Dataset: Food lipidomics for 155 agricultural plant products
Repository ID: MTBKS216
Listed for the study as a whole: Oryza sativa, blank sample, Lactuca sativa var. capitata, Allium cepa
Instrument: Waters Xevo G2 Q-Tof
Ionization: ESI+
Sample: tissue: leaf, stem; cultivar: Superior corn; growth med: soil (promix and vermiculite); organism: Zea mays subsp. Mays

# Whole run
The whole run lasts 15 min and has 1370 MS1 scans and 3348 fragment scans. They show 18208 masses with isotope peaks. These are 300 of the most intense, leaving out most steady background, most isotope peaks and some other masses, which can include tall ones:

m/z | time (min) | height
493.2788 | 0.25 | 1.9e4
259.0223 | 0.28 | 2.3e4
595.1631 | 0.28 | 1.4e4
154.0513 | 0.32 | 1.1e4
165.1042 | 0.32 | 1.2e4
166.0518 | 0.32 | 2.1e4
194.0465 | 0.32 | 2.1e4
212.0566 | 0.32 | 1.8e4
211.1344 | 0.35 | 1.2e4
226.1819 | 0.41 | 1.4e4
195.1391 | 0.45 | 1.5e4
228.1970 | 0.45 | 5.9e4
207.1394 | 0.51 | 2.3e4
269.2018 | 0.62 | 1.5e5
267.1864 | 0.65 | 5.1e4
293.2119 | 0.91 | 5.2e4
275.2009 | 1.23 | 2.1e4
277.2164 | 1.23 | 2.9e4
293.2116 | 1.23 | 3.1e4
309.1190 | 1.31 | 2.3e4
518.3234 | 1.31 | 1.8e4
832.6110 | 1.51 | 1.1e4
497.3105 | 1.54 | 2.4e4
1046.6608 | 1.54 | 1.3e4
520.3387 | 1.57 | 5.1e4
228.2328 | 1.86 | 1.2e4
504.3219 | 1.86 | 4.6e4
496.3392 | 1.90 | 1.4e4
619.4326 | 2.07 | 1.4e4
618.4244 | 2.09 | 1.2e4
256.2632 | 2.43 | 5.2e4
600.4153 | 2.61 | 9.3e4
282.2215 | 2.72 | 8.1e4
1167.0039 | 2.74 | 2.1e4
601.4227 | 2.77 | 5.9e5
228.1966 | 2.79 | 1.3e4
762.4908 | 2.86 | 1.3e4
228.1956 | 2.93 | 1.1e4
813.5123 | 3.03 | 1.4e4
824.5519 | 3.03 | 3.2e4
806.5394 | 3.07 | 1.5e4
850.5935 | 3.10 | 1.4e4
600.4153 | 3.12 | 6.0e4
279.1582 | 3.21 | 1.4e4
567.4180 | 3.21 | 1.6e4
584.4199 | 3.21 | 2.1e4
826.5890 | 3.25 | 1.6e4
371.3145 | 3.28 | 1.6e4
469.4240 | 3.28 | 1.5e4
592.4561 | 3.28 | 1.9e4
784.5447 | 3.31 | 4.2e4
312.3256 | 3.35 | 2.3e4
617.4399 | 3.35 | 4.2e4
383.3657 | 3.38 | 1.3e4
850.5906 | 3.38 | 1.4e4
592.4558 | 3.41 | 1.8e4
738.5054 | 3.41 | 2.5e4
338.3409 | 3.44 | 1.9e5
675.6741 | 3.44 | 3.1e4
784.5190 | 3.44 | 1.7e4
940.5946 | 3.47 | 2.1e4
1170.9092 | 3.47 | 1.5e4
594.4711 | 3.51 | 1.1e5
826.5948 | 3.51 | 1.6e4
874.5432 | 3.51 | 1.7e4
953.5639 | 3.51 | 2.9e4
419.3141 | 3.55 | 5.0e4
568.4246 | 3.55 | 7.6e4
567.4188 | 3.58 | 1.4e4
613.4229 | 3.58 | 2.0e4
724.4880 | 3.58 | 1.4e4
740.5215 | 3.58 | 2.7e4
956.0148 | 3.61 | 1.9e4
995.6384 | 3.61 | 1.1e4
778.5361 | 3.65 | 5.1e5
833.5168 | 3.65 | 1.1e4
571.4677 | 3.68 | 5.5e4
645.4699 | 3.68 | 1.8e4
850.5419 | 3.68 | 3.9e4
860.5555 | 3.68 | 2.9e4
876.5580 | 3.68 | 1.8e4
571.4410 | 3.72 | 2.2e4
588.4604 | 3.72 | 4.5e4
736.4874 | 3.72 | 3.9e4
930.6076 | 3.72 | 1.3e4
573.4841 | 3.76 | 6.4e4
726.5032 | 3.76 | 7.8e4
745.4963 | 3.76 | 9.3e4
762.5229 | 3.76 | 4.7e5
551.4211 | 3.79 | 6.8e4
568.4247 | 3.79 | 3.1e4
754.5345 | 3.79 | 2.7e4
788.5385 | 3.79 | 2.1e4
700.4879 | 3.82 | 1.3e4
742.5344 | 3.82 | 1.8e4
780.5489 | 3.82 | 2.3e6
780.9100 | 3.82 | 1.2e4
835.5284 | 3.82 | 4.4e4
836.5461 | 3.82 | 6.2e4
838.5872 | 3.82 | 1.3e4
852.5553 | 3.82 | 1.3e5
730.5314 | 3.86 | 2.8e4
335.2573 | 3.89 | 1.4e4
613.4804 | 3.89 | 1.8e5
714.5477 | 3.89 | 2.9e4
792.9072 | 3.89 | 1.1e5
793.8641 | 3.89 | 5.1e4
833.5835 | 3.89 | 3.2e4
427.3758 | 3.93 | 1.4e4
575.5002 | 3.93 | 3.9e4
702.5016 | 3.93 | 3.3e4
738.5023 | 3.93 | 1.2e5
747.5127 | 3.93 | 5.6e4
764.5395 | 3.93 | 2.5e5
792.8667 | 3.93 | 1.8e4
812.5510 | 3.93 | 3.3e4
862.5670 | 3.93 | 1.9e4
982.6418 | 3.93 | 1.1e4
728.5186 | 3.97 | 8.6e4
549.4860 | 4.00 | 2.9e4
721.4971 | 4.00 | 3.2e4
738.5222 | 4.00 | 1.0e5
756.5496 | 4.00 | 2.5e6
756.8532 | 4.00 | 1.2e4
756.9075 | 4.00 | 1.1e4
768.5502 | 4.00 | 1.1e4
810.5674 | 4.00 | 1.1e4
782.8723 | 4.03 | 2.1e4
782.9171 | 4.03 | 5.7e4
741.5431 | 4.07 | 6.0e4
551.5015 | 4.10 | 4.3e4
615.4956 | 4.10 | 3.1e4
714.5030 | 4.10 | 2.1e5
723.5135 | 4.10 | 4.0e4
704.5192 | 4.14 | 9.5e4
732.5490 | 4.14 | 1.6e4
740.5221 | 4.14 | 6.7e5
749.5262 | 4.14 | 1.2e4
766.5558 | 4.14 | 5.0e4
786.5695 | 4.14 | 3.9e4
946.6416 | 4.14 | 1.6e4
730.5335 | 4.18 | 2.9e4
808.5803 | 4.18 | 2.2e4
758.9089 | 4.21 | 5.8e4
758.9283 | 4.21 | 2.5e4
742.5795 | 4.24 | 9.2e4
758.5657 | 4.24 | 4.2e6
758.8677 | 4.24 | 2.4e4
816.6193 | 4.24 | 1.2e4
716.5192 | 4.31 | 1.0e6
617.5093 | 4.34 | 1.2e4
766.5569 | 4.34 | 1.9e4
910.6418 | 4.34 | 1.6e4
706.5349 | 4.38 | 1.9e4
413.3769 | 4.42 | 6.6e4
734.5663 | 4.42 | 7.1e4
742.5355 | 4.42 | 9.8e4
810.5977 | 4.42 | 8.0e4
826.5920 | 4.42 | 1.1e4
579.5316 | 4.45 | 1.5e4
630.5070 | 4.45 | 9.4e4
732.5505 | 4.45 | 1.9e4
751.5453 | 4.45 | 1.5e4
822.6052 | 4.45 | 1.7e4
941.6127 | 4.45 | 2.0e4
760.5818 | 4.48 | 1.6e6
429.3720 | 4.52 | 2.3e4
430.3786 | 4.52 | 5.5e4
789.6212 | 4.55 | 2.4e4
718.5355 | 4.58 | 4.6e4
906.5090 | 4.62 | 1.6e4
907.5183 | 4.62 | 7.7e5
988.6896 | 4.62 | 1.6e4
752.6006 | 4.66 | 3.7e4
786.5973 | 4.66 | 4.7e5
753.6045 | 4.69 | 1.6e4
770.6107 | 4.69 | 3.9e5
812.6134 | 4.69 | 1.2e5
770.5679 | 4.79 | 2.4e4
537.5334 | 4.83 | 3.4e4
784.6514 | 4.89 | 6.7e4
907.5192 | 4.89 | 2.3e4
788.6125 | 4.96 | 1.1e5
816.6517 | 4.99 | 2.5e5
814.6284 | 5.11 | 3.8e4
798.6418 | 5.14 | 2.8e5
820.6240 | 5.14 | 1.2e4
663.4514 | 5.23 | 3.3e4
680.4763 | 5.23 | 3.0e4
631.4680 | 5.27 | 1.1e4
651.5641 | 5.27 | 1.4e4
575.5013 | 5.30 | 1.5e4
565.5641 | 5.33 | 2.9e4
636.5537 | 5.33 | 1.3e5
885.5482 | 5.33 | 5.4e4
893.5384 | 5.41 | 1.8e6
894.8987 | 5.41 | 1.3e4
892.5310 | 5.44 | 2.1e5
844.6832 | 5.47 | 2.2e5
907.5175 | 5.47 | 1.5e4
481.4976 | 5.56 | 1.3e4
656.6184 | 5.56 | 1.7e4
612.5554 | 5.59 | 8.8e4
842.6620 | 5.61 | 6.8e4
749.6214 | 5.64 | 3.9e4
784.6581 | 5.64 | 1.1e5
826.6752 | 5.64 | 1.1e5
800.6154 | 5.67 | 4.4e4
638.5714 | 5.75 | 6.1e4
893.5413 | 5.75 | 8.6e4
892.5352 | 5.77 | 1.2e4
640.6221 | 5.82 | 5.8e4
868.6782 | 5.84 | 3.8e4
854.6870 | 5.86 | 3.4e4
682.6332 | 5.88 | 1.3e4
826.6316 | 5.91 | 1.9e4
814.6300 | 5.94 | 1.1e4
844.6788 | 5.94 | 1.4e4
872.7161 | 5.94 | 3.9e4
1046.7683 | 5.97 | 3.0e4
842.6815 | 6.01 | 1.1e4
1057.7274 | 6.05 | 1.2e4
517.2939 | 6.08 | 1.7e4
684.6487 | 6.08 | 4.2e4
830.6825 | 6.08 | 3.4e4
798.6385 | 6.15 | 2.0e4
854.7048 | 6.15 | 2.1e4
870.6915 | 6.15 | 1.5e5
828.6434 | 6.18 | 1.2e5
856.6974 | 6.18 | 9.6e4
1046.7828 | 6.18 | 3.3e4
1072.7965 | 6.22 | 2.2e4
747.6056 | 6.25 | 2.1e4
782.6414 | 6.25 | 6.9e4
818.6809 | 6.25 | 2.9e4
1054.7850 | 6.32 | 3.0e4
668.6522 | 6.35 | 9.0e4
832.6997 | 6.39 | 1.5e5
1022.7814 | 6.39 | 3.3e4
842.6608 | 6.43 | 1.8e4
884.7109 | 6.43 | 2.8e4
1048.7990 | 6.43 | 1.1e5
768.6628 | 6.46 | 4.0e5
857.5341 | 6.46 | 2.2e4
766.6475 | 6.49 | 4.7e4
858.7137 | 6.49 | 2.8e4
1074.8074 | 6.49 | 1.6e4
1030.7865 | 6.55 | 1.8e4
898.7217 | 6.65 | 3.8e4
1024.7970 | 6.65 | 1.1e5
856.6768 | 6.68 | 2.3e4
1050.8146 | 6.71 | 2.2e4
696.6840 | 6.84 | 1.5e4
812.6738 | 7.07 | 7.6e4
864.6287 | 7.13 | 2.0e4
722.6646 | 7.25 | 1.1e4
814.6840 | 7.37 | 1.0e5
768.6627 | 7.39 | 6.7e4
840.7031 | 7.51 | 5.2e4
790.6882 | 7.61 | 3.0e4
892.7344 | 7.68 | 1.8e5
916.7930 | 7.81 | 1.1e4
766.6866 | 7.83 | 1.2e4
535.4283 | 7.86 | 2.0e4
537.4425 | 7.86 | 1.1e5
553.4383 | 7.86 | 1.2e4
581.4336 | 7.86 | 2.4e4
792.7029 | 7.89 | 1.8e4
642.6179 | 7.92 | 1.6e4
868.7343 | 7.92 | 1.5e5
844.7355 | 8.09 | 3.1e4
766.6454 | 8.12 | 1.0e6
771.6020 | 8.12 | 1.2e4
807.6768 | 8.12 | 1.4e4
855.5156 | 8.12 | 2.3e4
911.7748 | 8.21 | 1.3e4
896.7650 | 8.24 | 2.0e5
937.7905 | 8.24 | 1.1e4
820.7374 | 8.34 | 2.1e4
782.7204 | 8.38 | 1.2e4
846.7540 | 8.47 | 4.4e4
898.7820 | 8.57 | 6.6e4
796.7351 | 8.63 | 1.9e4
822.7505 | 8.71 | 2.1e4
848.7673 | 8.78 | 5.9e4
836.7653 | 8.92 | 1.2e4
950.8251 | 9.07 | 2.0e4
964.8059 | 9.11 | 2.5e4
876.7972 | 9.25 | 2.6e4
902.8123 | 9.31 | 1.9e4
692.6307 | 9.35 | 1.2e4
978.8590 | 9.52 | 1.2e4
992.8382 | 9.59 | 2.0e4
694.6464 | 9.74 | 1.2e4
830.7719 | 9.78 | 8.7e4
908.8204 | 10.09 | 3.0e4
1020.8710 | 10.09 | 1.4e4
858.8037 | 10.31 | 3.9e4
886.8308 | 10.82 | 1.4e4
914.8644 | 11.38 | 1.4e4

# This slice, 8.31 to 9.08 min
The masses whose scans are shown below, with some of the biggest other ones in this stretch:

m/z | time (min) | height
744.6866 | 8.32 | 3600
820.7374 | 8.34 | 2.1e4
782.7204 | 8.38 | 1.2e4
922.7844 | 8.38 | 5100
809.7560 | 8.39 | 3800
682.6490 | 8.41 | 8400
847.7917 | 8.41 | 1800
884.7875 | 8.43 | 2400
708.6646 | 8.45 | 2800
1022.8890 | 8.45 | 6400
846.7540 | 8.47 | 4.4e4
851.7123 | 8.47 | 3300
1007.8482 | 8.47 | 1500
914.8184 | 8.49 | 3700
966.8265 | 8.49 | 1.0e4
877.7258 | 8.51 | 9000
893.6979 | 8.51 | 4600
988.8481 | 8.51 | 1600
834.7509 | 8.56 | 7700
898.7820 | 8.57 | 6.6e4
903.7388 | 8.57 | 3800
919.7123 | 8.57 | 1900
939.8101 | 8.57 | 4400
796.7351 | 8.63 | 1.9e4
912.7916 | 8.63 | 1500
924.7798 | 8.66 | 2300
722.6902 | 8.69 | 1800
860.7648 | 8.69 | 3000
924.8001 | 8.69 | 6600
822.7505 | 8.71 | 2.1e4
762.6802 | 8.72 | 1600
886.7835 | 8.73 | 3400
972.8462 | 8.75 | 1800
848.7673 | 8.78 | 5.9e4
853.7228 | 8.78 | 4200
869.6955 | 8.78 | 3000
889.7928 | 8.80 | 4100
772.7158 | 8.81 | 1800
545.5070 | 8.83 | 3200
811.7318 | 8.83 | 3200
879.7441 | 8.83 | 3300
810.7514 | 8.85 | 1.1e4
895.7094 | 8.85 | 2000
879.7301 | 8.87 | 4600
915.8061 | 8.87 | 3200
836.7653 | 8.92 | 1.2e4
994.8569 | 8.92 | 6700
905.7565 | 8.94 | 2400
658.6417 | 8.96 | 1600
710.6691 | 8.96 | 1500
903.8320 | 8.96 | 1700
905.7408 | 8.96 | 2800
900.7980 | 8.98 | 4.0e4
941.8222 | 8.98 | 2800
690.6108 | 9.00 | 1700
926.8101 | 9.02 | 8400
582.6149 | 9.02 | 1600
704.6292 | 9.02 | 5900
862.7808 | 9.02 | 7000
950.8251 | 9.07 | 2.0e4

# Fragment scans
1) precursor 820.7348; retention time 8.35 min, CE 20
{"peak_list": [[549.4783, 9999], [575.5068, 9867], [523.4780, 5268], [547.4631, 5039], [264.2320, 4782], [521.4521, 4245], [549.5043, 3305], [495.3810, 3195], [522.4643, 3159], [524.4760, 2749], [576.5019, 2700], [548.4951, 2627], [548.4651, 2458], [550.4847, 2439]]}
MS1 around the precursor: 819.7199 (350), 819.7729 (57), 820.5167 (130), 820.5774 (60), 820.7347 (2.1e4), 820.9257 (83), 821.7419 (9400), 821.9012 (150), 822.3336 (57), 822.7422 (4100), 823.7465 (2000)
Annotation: Composition C51H98NO6+; not identified further. Confidence 0.97.
Peaks: 264.2320 = C17H30NO+ | 549.4783 = C34H63NO4+• | 550.4847 = C34H64NO4+ | 575.5068 = C37H67O4+ | 576.5019 = C36H66NO4+

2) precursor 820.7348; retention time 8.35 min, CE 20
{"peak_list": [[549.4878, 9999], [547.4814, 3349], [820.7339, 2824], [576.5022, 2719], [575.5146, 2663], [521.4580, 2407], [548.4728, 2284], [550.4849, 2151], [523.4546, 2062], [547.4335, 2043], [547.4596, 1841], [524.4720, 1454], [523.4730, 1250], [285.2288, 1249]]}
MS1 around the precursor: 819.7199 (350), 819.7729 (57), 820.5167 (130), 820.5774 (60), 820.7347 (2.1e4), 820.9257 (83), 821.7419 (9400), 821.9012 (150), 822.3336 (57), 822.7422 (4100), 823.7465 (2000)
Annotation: Composition C51H98NO6+; not identified further. Confidence 0.95.
Peaks: 521.4580 = C33H61O4+ | 523.4730 = C33H63O4+ | 547.4596 = C34H61NO4+• | 549.4878 = C35H65O4+ | 550.4849 = C34H64NO4+ | 576.5022 = C36H66NO4+ | 820.7339 = precursor

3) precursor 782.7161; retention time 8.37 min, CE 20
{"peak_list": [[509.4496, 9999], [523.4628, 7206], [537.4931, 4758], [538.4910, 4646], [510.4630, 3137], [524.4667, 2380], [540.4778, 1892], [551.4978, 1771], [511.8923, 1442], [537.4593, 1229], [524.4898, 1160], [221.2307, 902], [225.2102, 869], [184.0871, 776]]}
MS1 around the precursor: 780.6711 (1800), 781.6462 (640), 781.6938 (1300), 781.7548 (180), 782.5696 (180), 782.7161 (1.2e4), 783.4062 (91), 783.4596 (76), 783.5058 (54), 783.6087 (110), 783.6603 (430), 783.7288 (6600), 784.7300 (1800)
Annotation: Composition C48H96NO6+; not identified further. A better scan would help confirm this.

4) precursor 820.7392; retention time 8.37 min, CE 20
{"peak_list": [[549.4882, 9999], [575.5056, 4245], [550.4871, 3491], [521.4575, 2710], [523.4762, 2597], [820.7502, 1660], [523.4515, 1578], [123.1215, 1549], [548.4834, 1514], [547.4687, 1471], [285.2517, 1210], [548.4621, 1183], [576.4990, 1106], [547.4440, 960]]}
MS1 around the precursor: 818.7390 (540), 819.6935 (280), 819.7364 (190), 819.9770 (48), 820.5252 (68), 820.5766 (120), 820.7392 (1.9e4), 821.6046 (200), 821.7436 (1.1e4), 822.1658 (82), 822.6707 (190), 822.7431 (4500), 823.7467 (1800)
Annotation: Lipid: TG 48:2 (C51H94O6, [M+NH4]+).
Peaks: 521.4575 = C33H61O4+ | 549.4882 = C35H65O4+ | 575.5056 = C37H67O4+ | 576.4990 = C36H66NO4+

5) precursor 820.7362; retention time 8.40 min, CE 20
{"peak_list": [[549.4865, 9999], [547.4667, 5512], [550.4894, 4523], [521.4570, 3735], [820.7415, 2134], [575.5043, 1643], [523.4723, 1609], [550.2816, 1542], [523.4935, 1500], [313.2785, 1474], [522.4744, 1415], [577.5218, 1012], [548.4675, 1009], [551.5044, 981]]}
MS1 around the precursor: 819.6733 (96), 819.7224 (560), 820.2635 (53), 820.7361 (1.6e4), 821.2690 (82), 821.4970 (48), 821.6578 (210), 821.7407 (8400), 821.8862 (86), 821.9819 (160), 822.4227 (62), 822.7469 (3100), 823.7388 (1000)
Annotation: Lipid: TG 48:2 (C51H94O6, [M+NH4]+).
Peaks: 521.4570 = C33H61O4+ | 523.4723 = C33H63O4+ | 549.4865 = C35H65O4+ | 551.5044 = C35H67O4+ | 575.5043 = C37H67O4+ | 577.5218 = C37H69O4+ | 820.7415 = precursor

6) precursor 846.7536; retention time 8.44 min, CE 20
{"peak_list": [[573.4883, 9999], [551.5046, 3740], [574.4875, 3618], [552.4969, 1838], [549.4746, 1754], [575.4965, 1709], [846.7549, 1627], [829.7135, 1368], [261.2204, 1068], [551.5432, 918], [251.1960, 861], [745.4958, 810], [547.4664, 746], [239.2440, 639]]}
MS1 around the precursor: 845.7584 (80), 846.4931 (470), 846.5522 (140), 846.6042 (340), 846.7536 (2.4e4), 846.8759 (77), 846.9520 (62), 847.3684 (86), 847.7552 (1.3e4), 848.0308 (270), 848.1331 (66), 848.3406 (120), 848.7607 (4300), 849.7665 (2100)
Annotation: Level 3: TG 50:3 | C53H96O6 | [M+NH4]+.
Peaks: 261.2204 = C18H29O+ | 549.4746 = C34H63NO4+• | 551.5046 = C35H67O4+ | 552.4969 = C34H66NO4+ | 573.4883 = C37H65O4+ | 846.7549 = precursor

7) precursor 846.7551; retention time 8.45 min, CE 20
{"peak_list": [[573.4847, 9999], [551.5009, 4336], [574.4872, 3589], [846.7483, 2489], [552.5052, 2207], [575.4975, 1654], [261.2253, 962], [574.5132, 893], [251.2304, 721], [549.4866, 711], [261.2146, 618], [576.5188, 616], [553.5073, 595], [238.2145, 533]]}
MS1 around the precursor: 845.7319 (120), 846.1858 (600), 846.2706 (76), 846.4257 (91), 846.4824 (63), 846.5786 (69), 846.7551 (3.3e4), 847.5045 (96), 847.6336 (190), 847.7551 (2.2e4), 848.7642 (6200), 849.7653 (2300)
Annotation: [M+NH4]+ of TG 50:3, C53H96O6 (rule-based lipid annotation). Sum composition; the individual chains are not resolved.
Peaks: 549.4866 = C35H65O4+ | 551.5009 = C35H67O4+ | 573.4847 = C37H65O4+ | 576.5188 = C33H70NO6+ | 846.7483 = precursor

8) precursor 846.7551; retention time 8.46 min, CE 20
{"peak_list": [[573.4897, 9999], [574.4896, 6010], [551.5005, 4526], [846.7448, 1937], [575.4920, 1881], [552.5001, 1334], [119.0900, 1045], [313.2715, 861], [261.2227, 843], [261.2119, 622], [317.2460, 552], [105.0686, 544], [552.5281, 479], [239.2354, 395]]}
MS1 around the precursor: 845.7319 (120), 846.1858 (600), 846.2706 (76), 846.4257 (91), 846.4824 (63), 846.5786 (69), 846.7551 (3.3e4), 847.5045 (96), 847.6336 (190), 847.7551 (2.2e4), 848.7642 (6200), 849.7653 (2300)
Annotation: triacylglycerol; TG 50:3; C53H96O6; [M+NH4]+.
Peaks: 261.2227 = C18H29O+ | 317.2460 = C21H33O2+ | 551.5005 = C35H67O4+ | 552.5001 = C34H66NO4+ | 573.4897 = C37H65O4+ | 846.7448 = precursor

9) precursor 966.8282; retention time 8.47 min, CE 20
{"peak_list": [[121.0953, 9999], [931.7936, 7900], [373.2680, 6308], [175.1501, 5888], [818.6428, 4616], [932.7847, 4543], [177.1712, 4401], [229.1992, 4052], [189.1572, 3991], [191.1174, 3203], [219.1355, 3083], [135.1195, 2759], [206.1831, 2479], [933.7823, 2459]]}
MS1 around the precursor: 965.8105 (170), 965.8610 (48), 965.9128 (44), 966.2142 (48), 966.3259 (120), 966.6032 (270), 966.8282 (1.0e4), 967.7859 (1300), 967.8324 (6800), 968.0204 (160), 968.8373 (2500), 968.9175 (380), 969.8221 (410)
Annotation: Neutral losses: H2O + NH3 to 931.7936. No confident formula. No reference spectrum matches.

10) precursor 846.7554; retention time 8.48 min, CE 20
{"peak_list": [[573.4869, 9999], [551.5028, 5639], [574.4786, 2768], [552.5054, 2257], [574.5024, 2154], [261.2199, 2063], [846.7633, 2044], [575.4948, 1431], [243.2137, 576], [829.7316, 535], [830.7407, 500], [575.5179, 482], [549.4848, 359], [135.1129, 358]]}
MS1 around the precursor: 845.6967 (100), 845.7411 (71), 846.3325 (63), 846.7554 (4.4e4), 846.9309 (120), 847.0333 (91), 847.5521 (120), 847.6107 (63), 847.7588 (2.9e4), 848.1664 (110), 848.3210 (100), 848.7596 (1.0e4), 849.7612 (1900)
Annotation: Composition C53H100NO6+; not identified further. Confidence 1.00.
Peaks: 261.2199 = C18H29O+ | 551.5028 = C35H67O4+ | 573.4869 = C37H65O4+ | 574.5024 = C33H68NO6+ | 829.7316 = C53H97O6+ | 846.7633 = precursor

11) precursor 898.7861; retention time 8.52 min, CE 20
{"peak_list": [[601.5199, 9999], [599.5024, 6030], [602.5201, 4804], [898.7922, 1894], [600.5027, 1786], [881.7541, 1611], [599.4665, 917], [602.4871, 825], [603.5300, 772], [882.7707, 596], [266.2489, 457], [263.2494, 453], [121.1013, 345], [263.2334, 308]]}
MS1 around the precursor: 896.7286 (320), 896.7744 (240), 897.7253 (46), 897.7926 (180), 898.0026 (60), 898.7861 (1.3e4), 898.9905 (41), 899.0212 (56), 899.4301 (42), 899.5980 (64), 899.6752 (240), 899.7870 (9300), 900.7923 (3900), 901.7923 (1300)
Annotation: Lipid: TG 54:5 (C57H100O6, [M+NH4]+).
Peaks: 266.2489 = C17H32NO+ | 599.4665 = C38H63O5+ | 599.5024 = C39H67O4+ | 601.5199 = C39H69O4+ | 881.7541 = C57H101O6+ | 898.7922 = precursor

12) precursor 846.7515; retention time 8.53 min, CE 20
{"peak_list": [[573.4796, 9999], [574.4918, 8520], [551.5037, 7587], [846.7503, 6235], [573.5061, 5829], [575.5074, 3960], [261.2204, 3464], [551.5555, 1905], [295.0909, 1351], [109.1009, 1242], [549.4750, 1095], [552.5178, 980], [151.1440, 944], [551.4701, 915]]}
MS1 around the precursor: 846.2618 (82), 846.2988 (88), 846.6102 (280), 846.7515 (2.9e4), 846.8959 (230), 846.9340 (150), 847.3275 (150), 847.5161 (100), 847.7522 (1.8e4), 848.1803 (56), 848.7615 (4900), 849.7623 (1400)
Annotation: triacylglycerol; TG 50:3; C53H96O6; [M+NH4]+.
Peaks: 109.1009 = C8H13+ | 261.2204 = C18H29O+ | 549.4750 = C34H63NO4+• | 551.4701 = C34H63O5+ | 551.5037 = C35H67O4+ | 551.5555 = C40H71+ | 573.5061 = C34H69O6+ | 846.7503 = precursor

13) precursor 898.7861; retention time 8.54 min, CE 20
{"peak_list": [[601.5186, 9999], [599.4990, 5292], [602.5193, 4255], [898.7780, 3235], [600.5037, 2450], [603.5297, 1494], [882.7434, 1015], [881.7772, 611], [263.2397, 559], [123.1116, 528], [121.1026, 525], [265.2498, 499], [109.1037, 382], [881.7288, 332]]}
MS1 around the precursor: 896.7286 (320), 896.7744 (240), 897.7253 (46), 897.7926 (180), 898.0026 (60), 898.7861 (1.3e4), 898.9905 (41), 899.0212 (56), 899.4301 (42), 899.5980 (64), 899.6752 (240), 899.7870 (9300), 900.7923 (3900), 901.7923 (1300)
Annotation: Level 3: TG 54:5 | C57H100O6 | [M+NH4]+.
Peaks: 601.5186 = C39H69O4+ | 898.7780 = precursor

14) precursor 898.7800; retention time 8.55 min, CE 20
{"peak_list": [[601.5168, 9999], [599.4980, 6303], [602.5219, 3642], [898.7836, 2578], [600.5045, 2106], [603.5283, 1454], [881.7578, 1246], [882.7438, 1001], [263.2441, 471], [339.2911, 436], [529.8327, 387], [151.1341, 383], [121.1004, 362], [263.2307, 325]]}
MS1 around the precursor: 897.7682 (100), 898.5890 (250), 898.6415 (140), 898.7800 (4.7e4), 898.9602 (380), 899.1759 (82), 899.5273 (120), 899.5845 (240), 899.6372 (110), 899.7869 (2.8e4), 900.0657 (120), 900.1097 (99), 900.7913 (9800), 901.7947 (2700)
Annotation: triacylglycerol; TG 54:5; C57H100O6; [M+NH4]+.
Peaks: 339.2911 = C21H39O3+ | 601.5168 = C39H69O4+ | 881.7578 = C57H101O6+ | 898.7836 = precursor

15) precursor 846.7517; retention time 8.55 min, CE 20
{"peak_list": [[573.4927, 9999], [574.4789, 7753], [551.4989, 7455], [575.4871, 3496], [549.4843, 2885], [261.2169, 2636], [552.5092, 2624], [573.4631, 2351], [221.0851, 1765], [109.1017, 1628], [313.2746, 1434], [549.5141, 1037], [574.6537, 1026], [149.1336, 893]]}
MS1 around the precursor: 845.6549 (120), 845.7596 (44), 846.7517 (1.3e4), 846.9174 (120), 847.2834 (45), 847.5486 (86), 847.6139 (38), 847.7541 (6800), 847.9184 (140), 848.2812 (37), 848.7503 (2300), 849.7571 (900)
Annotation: [M+NH4]+ of TG 50:3, C53H96O6 (rule-based lipid annotation).
Peaks: 109.1017 = C8H13+ | 313.2746 = C19H37O3+

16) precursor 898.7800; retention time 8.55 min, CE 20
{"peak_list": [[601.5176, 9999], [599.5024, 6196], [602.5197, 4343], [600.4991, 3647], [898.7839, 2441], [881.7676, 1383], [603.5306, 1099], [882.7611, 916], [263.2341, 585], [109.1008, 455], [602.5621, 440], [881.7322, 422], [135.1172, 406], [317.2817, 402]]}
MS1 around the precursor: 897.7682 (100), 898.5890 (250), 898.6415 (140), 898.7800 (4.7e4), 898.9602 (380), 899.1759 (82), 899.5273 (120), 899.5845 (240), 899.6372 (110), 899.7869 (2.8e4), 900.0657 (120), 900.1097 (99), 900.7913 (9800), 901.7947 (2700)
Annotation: Composition C57H104NO6+; not identified further. Confidence 0.99. Likely class: Glycerolipids.
Peaks: 109.1008 = C8H13+ | 135.1172 = C10H15+ | 599.5024 = C39H67O4+ | 600.4991 = C38H66NO4+ | 601.5176 = C39H69O4+ | 898.7839 = precursor

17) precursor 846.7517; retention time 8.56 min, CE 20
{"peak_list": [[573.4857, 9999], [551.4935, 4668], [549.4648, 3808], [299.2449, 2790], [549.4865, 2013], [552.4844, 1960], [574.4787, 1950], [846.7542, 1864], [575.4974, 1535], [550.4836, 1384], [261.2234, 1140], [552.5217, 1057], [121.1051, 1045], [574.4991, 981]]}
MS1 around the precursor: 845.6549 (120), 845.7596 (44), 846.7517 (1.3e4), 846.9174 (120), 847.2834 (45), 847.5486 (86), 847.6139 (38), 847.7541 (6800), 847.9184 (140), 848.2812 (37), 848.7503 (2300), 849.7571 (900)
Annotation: Composition C53H100NO6+; not identified further. Confidence 0.98.
Peaks: 549.4865 = C35H65O4+ | 550.4836 = C34H64NO4+ | 573.4857 = C37H65O4+ | 846.7542 = precursor

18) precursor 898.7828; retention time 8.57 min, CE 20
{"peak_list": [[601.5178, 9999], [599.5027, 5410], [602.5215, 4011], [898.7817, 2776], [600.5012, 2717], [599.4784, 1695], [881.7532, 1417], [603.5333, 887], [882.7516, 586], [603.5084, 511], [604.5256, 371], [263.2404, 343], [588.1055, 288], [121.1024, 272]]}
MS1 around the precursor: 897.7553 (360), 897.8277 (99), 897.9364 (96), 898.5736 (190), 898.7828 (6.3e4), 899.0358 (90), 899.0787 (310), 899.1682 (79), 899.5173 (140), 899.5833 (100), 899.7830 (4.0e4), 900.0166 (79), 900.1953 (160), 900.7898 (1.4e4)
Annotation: Composition C57H104NO6+; not identified further. Confidence 1.00.
Peaks: 599.5027 = C39H67O4+ | 600.5012 = C38H66NO4+ | 601.5178 = C39H69O4+ | 603.5333 = C39H71O4+ | 882.7516 = C56H100NO6+ | 898.7817 = precursor

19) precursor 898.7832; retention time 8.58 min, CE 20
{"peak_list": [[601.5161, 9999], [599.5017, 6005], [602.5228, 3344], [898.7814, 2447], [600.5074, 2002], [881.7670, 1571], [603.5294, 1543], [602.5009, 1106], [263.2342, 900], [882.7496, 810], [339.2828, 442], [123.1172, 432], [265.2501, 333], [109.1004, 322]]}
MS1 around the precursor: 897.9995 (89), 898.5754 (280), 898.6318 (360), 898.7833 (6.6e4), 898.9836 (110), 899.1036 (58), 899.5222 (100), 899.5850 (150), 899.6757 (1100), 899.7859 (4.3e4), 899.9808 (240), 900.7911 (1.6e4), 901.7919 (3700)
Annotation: triacylglycerol; TG 54:5; C57H100O6; [M+NH4]+. Sum composition; the individual chains are not resolved.
Peaks: 123.1172 = C9H15+ | 599.5017 = C39H67O4+ | 601.5161 = C39H69O4+ | 882.7496 = C56H100NO6+ | 898.7814 = precursor

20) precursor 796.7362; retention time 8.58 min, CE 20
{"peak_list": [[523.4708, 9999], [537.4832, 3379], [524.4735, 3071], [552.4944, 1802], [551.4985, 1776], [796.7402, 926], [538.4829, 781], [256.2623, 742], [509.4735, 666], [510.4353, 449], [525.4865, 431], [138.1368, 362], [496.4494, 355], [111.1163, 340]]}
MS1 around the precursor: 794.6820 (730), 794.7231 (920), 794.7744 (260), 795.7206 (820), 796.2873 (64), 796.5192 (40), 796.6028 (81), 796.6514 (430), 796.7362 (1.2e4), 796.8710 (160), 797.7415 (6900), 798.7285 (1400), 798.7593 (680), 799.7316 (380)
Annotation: Lipid: TG 46:0 (C49H94O6, [M+NH4]+).
Peaks: 256.2623 = C16H34NO+ | 523.4708 = C33H63O4+ | 525.4865 = C33H65O4+ | 538.4829 = C33H64NO4+ | 796.7402 = precursor

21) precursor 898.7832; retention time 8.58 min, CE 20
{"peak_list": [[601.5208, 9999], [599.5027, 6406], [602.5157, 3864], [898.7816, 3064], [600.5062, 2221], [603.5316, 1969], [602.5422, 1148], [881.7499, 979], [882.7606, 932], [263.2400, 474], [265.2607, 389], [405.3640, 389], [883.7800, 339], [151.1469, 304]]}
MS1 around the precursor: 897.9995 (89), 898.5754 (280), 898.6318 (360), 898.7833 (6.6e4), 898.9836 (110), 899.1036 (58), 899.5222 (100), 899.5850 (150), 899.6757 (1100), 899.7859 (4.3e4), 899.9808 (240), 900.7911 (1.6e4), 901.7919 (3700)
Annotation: Composition C57H104NO6+; not identified further. Confidence 1.00. Likely class: Glycerolipids.
Peaks: 599.5027 = C39H67O4+ | 601.5208 = C39H69O4+ | 602.5157 = C38H68NO4+ | 603.5316 = C39H71O4+ | 898.7816 = precursor

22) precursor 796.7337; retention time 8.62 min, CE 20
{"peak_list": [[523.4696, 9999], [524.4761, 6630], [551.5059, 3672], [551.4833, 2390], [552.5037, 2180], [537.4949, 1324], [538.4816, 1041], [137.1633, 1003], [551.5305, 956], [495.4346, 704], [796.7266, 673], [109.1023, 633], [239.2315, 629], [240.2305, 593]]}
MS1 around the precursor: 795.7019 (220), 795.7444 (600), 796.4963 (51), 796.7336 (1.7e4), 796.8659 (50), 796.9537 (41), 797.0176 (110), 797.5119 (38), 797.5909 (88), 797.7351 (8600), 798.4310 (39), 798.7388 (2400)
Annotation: Lipid: TG 46:0 (C49H94O6, [M+NH4]+).
Peaks: 523.4696 = C33H63O4+ | 538.4816 = C33H64NO4+ | 551.5059 = C35H67O4+

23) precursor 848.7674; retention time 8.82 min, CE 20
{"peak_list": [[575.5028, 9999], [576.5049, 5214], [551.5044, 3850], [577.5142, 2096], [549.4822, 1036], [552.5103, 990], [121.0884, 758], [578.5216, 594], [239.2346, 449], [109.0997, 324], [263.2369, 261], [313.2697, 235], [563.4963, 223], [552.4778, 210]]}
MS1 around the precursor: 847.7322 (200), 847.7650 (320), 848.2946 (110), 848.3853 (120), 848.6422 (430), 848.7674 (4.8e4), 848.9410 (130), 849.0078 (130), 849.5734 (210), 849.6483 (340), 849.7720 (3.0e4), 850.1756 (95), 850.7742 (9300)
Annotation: triacylglycerol; TG 50:2; C53H98O6; [M+NH4]+.
Peaks: 551.5044 = C35H67O4+ | 575.5028 = C37H67O4+

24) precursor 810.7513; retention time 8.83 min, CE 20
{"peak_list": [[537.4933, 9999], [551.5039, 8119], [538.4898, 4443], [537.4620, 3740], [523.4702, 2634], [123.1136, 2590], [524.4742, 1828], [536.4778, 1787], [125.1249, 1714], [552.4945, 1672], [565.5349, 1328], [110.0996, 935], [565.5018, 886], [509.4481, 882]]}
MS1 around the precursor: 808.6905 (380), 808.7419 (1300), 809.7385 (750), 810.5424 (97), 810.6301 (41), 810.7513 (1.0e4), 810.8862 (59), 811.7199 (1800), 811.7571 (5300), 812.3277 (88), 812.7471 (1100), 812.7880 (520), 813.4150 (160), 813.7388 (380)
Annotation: Lipid: TG 47:0 (C50H96O6, [M+NH4]+).
Peaks: 523.4702 = C33H63O4+ | 551.5039 = C35H67O4+

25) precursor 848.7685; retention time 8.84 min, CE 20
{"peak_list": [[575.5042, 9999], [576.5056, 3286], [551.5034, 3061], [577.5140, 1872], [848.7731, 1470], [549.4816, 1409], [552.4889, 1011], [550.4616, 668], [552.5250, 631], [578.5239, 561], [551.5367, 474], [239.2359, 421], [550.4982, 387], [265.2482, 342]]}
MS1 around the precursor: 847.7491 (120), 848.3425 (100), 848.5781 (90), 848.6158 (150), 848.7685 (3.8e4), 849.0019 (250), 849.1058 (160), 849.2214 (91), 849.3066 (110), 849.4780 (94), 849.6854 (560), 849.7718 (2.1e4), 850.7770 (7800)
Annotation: Level 3: TG 50:2 | C53H98O6 | [M+NH4]+.
Peaks: 239.2359 = C16H31O+ | 551.5034 = C35H67O4+ | 551.5367 = C36H71O3+ | 575.5042 = C37H67O4+ | 848.7731 = precursor

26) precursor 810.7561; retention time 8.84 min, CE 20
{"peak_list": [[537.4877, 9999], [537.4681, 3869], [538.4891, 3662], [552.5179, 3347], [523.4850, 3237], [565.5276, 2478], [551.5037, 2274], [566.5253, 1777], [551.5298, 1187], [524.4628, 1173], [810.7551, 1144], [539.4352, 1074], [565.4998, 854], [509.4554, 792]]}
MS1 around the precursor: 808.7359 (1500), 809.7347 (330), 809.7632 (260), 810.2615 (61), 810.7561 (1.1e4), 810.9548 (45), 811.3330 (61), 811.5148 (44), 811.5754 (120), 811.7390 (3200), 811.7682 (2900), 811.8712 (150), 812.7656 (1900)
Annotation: triacylglycerol; TG 47:0; C50H96O6; [M+NH4]+.
Peaks: 509.4554 = C32H61O4+ | 537.4877 = C34H65O4+ | 551.5037 = C35H67O4+ | 810.7551 = precursor

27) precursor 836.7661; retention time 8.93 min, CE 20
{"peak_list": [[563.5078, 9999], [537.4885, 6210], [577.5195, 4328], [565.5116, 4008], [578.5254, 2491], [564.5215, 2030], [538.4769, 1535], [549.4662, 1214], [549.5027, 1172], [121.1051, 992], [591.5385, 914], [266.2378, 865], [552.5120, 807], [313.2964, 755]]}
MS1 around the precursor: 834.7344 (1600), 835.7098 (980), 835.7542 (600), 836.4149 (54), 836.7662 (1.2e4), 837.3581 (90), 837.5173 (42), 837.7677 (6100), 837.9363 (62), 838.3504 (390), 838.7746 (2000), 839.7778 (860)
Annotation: triacylglycerol; TG 49:1; C52H98O6; [M+NH4]+.
Peaks: 537.4885 = C34H65O4+ | 577.5195 = C37H69O4+

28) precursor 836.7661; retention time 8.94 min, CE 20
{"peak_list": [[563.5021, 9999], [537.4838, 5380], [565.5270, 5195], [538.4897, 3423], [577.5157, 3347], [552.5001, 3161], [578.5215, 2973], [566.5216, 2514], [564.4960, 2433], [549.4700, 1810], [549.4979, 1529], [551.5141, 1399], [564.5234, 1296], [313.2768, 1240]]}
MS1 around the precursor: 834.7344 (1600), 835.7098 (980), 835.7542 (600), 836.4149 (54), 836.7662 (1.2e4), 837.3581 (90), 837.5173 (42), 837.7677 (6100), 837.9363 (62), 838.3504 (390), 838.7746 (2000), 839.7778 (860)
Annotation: Composition C52H102NO6+; not identified further. A better scan would help confirm this.

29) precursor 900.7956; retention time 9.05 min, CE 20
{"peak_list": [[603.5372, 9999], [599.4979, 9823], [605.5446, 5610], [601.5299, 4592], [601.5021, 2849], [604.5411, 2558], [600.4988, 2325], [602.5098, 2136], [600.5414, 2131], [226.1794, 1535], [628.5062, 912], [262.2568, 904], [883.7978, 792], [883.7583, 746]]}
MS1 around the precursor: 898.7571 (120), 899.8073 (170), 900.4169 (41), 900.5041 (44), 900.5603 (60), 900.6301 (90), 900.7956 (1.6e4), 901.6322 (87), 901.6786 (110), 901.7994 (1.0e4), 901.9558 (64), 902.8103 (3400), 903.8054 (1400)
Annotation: Composition C57H106NO6+; not identified further.

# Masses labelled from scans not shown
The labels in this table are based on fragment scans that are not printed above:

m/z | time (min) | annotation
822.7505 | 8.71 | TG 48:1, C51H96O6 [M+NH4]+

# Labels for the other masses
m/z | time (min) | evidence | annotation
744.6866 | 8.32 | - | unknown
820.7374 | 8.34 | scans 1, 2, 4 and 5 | TG 48:2, C51H94O6 [M+NH4]+
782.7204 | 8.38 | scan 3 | probably C48H96NO6+
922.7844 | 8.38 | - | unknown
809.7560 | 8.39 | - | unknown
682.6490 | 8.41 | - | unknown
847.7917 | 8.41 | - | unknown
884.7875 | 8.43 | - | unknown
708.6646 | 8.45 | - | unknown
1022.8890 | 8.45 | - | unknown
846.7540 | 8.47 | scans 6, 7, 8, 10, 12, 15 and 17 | TG 50:3, C53H96O6 [M+NH4]+
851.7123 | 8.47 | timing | probably [M+Na]+ of the molecule that gives 846.7540 (TG 50:3)
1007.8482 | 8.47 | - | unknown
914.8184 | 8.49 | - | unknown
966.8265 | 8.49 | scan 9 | unknown
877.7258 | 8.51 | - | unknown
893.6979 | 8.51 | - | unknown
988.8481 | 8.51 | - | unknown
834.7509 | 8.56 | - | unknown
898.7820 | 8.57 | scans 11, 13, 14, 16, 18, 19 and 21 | TG 54:5, C57H100O6 [M+NH4]+
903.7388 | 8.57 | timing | probably [M+Na]+ of the molecule that gives 898.7820 (TG 54:5)
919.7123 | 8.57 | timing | probably [M+K]+ of the molecule that gives 898.7820 (TG 54:5)
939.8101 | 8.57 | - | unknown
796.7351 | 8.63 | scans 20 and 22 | TG 46:0, C49H94O6 [M+NH4]+
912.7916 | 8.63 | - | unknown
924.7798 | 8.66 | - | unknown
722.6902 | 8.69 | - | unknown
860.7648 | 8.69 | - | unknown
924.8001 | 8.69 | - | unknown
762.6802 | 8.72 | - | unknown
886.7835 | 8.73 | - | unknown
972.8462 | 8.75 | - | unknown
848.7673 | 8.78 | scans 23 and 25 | TG 50:2, C53H98O6 [M+NH4]+
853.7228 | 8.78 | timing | probably [M+Na]+ of the molecule that gives 848.7673 (TG 50:2)
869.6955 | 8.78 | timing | probably [M+K]+ of the molecule that gives 848.7673 (TG 50:2)
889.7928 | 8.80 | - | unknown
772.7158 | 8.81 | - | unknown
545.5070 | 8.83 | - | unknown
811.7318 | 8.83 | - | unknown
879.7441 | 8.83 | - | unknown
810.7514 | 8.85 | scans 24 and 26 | TG 47:0, C50H96O6 [M+NH4]+
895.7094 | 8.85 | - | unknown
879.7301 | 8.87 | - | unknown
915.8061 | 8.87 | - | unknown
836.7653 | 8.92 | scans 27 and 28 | TG 49:1, C52H98O6 [M+NH4]+
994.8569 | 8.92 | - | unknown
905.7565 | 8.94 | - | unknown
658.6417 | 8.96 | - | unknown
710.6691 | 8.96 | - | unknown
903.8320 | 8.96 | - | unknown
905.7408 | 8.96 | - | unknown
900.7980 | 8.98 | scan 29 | probably C57H106NO6+
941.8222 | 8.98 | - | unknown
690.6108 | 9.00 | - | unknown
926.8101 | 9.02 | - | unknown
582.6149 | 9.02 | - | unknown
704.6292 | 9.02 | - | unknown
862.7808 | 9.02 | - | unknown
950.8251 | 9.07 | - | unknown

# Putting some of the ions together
- At 8.47 min, 2 masses probably come from one molecule, TG 50:3 (C53H96O6): 846.7540 [M+NH4]+ and 851.7123 [M+Na]+.
- At 8.57 min, 3 masses probably come from one molecule, TG 54:5 (C57H100O6): 898.7820 [M+NH4]+, 903.7388 [M+Na]+ and 919.7123 [M+K]+.
- At 8.78 min, 3 masses probably come from one molecule, TG 50:2 (C53H98O6): 848.7673 [M+NH4]+, 853.7228 [M+Na]+ and 869.6955 [M+K]+.